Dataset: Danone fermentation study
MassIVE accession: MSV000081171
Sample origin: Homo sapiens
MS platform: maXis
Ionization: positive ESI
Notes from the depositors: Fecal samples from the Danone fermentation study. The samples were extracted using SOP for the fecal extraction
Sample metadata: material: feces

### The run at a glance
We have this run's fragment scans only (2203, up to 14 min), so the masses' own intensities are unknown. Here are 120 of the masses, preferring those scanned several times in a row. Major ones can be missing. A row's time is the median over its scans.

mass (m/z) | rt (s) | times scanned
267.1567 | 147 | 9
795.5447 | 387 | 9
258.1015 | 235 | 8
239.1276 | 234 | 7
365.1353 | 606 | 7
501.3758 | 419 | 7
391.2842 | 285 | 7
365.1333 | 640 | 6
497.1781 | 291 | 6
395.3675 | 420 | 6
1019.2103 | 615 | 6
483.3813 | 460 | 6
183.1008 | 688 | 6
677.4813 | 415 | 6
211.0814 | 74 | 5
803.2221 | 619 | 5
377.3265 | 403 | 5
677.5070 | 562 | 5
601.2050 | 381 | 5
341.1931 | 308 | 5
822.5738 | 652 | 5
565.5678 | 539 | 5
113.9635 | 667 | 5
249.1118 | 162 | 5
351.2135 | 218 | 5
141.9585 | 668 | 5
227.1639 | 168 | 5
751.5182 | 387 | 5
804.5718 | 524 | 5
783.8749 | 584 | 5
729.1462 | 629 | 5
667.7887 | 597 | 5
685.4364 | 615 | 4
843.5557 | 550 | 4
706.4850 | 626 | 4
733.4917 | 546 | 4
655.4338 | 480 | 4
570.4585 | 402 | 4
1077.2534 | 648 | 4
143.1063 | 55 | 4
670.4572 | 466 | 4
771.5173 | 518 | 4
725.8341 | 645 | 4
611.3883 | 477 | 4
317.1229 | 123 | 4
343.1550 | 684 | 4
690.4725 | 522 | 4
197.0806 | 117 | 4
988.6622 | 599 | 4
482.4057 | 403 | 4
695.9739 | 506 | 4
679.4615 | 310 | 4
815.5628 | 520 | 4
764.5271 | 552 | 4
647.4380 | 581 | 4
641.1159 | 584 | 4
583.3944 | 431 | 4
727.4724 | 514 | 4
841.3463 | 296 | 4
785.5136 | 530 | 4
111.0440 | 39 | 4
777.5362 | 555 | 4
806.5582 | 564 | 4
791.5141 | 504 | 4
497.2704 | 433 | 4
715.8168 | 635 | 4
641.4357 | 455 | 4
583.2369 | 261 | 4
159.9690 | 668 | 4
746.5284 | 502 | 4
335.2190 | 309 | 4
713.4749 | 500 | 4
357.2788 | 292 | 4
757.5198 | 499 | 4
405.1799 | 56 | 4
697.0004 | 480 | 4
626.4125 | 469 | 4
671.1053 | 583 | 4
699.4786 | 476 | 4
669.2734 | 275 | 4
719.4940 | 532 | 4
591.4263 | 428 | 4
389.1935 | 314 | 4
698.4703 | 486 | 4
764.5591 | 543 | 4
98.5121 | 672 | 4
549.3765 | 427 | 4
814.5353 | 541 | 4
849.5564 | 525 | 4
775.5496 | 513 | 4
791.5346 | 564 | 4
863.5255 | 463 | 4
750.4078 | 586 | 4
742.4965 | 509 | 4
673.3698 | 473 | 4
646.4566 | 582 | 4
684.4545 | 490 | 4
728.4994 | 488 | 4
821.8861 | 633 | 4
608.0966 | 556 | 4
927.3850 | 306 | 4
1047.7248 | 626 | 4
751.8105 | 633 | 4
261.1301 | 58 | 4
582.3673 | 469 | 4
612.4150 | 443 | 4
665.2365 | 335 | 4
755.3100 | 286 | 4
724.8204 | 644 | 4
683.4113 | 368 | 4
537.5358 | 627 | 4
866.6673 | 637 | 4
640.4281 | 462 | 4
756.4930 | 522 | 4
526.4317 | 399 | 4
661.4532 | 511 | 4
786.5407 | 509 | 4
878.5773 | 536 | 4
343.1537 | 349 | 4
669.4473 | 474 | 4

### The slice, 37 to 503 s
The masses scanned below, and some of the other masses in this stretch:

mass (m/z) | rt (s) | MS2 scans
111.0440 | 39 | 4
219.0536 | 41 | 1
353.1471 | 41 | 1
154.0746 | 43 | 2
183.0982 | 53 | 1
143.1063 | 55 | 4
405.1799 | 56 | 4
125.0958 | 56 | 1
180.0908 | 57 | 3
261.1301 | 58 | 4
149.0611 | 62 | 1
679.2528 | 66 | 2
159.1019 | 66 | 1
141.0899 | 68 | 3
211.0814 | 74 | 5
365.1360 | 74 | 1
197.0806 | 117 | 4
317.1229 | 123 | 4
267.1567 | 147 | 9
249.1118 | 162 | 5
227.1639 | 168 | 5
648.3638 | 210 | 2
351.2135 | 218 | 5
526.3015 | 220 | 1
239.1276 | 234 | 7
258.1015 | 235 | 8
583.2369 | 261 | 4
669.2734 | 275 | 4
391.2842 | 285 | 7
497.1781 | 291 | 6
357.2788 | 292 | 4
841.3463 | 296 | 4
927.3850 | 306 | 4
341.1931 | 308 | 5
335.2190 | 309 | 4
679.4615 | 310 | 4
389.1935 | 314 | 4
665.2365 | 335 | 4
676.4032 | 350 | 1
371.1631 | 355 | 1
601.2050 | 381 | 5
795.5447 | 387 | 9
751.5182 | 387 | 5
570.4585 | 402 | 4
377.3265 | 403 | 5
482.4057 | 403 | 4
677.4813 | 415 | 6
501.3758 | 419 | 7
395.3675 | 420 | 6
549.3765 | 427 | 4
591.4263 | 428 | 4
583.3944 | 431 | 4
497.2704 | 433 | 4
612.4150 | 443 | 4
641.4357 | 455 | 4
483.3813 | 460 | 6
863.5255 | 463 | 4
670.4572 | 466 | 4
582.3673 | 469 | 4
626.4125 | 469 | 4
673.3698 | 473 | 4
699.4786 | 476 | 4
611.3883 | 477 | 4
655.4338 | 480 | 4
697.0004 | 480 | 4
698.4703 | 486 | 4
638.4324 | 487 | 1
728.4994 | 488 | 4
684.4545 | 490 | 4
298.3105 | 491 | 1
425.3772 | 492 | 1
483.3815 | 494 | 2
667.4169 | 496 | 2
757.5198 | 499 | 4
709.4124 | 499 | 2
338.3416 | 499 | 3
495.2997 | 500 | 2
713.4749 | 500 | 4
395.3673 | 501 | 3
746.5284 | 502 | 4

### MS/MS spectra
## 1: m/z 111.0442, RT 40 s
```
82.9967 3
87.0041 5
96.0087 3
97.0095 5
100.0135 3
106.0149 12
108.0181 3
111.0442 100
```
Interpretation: Best ion formula, uncertain: C6H7O2+. A better scan would help confirm this.

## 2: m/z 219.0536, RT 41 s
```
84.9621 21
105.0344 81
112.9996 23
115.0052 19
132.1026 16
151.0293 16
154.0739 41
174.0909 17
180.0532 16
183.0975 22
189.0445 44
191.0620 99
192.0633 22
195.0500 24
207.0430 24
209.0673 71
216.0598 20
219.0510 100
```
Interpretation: No annotation.

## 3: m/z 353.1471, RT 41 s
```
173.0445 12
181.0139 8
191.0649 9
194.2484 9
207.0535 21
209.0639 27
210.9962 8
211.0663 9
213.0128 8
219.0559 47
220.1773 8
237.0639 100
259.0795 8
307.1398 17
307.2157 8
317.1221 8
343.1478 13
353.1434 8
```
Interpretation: Best ion formula, uncertain: C20H21N2O4+. A better scan would help confirm this.

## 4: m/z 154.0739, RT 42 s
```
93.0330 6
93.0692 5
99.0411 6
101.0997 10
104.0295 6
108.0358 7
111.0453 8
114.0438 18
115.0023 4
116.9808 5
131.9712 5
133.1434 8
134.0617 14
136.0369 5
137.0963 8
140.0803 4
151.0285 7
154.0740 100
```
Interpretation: By mass alone: 93.0692 C7H9+.

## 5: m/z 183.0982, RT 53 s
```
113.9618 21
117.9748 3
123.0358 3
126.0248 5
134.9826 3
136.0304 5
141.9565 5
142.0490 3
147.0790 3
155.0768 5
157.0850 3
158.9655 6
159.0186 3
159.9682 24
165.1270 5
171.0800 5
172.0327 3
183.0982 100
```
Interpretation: Likely inorganic or metal-containing ion. A better scan would help confirm this.

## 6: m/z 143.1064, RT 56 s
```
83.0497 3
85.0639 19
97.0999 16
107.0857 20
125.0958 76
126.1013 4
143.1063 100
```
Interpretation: C8H15O2+; most likely C8H14O2 as [M+H]+. No structure assigned.
Fragment ions: 83.0497: C5H7O+ loss of C3H8O | 85.0639: C5H9O+ loss of C3H6O | 107.0857: C8H11+ loss of 2 H2O | 125.0958: C8H13O+ loss of H2O | 143.1063: precursor

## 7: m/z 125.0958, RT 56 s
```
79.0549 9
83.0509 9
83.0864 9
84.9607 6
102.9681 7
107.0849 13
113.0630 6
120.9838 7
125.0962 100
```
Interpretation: The ion is C8H13O+.

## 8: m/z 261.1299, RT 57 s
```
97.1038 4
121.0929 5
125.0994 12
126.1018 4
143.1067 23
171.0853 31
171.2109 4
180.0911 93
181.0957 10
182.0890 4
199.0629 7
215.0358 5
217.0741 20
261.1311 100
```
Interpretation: Best ion formula, uncertain: C10H22NaO6+. This ion alone may not settle the call.

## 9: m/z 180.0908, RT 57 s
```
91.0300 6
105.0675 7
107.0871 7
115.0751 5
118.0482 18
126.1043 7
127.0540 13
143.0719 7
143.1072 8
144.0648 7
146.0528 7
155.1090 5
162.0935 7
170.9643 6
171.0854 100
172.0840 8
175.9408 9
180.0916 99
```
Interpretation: Not annotated.

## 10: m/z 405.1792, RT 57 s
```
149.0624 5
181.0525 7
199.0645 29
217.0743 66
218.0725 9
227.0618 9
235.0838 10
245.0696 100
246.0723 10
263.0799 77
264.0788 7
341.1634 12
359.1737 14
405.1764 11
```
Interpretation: Best ion formula, uncertain: C24H25N2O4+. A better scan would help confirm this.
Fragment ions: 217.0743: C12H11NO3+• | 235.0838: C12H13NO4+• | 245.0696: C16H9N2O+ | 263.0799: C16H11N2O2+ | 341.1634: C23H21N2O+ loss of CH2O2 + H2O | 359.1737: C23H23N2O2+ loss of CH2O2 | 405.1764: precursor

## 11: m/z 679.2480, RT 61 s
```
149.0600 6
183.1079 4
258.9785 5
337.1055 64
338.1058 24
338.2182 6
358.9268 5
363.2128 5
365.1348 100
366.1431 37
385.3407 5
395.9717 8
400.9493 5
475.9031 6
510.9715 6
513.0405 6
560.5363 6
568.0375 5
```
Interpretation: Best ion formula, uncertain: C35H35N8O5S+. A better scan would help confirm this.
Structure candidates for C35H34N8O5S [M+H]+, most likely first: [C-]#[N+]C(=Cc1cc2c(s1)-c1ccc(N(C)CCOC(=O)NCc3ccc(COc4nc(N)nc5nc[nH]c45)cc3)cc1C2(C)C)C(=O)OC: 0.19 | COC(=O)C(C#N)=Cc1cc2c(s1)-c1ccc(N(C)CCOC(=O)NCc3ccc(COc4nc(N)nc5nc[nH]c45)cc3)cc1C2(C)C: 0.10 | none of these: 0.71
Fragment ions: 183.1079: C4H15N4O4+

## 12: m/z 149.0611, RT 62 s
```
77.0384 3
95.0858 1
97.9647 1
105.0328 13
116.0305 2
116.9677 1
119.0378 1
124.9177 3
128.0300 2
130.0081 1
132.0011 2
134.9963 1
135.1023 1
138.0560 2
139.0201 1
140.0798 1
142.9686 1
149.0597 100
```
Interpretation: By mass alone: 77.0384 C6H5+.

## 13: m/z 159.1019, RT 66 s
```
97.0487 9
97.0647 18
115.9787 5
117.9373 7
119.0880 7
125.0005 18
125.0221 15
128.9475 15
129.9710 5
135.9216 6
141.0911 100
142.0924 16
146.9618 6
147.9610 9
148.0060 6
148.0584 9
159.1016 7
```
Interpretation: C8H15O3+; most likely C8H14O3 as [M+H]+. No structure assigned. A better scan would help confirm this.
Fragment ions: 97.0647: C6H9O+ loss of C2H6O2 | 141.0911: C8H13O2+ loss of H2O | 159.1016: precursor

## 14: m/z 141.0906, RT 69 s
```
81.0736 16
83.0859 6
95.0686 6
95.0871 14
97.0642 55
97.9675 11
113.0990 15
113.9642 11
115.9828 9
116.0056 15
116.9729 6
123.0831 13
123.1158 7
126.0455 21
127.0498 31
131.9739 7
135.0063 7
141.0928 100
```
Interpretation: By mass alone: 83.0859 C6H11+.

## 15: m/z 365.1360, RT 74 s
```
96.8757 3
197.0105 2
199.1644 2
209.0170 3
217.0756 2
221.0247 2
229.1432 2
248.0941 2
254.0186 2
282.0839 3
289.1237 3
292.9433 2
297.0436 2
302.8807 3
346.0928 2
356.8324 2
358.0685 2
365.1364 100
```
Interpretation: The ion is C20H22NaO5+. This ion alone may not settle the call.

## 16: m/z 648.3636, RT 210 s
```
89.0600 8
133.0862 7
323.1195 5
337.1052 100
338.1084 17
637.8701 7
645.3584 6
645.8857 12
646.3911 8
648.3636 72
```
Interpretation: By mass alone: 133.0862 C6H13O3+, 89.0600 C4H9O2+.

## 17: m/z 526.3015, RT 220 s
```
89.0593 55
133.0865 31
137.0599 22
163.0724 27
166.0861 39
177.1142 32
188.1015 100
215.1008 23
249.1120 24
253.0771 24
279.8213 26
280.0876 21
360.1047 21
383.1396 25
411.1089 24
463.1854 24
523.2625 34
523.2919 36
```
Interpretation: By mass alone: 133.0865 C6H13O3+, 89.0593 C4H9O2+. Often a marker: 133.0865 (polyethylene glycol unit), 89.0593 (polyethylene glycol unit); isomers are possible.

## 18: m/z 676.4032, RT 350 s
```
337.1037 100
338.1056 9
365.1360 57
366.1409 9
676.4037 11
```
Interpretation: Formula candidates: C30H63NO13P+ 0.16; C35H59NNaO10+ 0.10.

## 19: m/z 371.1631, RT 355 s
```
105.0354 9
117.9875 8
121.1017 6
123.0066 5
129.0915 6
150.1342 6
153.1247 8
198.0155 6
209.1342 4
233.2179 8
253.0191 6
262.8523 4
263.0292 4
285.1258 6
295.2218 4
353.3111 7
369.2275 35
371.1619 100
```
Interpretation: By mass alone: 129.0915 C7H13O2+, 121.1017 C9H13+.

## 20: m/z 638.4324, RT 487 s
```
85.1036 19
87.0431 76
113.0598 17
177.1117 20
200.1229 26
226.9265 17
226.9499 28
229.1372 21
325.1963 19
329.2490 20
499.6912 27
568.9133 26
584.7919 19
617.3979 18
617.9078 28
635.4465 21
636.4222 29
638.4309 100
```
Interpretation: By mass alone: 113.0598 C6H9O2+, 87.0431 C4H7O2+.

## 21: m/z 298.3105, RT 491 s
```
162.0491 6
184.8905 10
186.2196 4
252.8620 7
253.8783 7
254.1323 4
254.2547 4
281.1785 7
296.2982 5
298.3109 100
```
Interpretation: The ion is C19H40NO+.

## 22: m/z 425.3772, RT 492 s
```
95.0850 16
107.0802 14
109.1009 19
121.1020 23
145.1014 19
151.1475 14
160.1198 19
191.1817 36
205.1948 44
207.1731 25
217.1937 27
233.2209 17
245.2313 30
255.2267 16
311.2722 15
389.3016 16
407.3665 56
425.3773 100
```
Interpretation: The ion is C30H49O+.

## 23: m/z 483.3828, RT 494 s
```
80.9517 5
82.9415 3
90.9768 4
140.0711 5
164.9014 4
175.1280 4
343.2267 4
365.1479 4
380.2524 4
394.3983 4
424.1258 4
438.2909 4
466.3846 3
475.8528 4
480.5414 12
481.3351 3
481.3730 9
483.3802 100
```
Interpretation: Best ion formula, uncertain: C32H51O3+. A better scan would help confirm this.

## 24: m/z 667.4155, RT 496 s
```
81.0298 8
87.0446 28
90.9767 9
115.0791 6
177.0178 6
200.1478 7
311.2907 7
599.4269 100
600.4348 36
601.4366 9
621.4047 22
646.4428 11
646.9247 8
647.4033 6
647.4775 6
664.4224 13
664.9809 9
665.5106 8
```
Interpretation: Best ion formula, uncertain: C38H60NaO8+.
Fragment ions: 87.0446: C4H7O2+ | 177.0178: C9H5O4+ | 600.4348: C37H60O6+•

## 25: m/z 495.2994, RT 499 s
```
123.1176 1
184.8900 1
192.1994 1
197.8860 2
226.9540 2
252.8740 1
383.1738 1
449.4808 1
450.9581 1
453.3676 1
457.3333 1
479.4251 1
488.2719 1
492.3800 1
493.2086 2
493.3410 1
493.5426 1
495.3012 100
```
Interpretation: The ion is C29H45NaO3P+. This ion alone may not settle the call.

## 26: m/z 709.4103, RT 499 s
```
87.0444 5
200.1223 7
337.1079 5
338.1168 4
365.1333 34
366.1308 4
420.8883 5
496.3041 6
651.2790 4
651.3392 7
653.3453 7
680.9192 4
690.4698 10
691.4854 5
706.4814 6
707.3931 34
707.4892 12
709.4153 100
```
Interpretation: Mass differences fit C4H8 to 653.3453. By mass alone: 87.0444 C4H7O2+.

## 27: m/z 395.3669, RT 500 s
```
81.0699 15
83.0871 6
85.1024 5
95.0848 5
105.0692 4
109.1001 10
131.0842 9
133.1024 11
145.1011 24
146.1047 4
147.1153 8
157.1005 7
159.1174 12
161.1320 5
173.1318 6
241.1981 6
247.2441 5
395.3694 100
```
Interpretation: Formula candidates: C29H47+ 0.59. Assuming C29H47+: assigned ions: 173.1318 C13H17+, 161.1320 C12H17+, 159.1174 C12H15+, 157.1005 C12H13+, 145.1011 C11H13+, 109.1001 C8H13+, 105.0692 C8H9+, 95.0848 C7H11+, 81.0699 C6H9+.

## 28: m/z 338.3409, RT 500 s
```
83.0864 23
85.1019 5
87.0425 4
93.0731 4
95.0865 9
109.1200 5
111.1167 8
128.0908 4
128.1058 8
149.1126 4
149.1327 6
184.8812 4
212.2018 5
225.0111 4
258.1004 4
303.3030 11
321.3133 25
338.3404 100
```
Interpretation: Probably FA 22:1 amide, C22H43NO, as [M+H]+.
Fragment ions: 83.0864: C6H11+ | 85.1019: C6H13+ | 111.1167: C8H15+ | 149.1327: C11H17+ | 212.2018: C13H26NO+ | 303.3030: C22H39+ loss of H2O + NH3 | 321.3133: C22H41O+ loss of NH3 | 338.3404: precursor

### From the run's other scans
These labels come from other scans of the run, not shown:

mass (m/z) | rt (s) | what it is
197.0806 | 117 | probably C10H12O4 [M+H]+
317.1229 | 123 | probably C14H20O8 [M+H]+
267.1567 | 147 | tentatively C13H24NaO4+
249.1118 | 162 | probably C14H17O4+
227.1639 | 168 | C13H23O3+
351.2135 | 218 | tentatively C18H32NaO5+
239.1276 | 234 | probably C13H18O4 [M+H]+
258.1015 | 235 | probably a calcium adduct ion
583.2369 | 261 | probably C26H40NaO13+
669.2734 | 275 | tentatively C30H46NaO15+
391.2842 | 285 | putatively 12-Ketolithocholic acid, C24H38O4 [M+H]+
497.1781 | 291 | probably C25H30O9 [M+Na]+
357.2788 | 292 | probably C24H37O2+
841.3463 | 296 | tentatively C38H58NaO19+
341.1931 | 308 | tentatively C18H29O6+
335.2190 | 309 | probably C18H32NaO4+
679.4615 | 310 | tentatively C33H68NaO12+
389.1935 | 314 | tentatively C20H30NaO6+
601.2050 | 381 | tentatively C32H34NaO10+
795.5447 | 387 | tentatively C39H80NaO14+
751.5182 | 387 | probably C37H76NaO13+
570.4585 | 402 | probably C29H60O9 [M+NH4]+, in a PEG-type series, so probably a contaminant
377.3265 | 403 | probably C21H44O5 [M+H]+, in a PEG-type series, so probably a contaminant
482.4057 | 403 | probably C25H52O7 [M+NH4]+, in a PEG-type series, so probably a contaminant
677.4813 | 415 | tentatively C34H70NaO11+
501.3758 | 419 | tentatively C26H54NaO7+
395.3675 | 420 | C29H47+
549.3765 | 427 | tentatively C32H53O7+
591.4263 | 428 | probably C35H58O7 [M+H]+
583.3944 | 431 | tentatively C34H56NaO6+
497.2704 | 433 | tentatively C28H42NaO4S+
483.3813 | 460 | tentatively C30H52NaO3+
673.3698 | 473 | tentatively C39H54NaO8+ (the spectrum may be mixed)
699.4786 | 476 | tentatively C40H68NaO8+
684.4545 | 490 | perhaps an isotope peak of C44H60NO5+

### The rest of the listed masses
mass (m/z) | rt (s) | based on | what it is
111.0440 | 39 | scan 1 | tentatively C6H7O2+
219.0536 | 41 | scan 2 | unknown
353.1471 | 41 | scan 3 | tentatively C20H21N2O4+
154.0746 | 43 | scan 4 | unknown
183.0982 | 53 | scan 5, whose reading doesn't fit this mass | unknown
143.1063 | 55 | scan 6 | probably C8H14O2 [M+H]+
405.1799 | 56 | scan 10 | tentatively C24H25N2O4+
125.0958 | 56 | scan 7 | probably C8H13O+
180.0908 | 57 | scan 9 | unknown
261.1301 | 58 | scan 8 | tentatively C10H22NaO6+
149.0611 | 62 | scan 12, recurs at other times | unknown (perhaps background, or a peak's tail)
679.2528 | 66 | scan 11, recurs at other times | tentatively C35H35N8O5S+ (perhaps background, or a peak's tail)
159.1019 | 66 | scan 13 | probably C8H14O3 [M+H]+
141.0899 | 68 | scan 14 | unknown
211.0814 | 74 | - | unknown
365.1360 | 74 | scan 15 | probably C20H22NaO5+
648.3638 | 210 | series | likely an ethoxylated polymer, in a series with steps of C2H4O
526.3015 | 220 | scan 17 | unknown
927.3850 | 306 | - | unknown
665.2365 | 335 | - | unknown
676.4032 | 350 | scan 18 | unknown
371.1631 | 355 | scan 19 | unknown
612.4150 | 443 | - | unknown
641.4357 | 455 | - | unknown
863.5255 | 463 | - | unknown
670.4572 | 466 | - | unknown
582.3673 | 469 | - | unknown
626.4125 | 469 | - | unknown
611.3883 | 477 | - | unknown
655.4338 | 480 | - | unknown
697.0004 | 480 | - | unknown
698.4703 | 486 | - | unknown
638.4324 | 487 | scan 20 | unknown
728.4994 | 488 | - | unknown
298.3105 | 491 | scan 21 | probably C19H40NO+
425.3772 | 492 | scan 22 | probably C30H49O+
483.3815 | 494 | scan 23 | tentatively C32H51O3+
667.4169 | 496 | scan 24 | tentatively C38H60NaO8+
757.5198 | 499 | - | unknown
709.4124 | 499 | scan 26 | unknown
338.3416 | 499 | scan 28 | likely FA 22:1 amide, C22H43NO [M+H]+, usually a lab contaminant
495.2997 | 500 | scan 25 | probably C29H45NaO3P+
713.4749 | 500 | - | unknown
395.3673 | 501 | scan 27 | unknown
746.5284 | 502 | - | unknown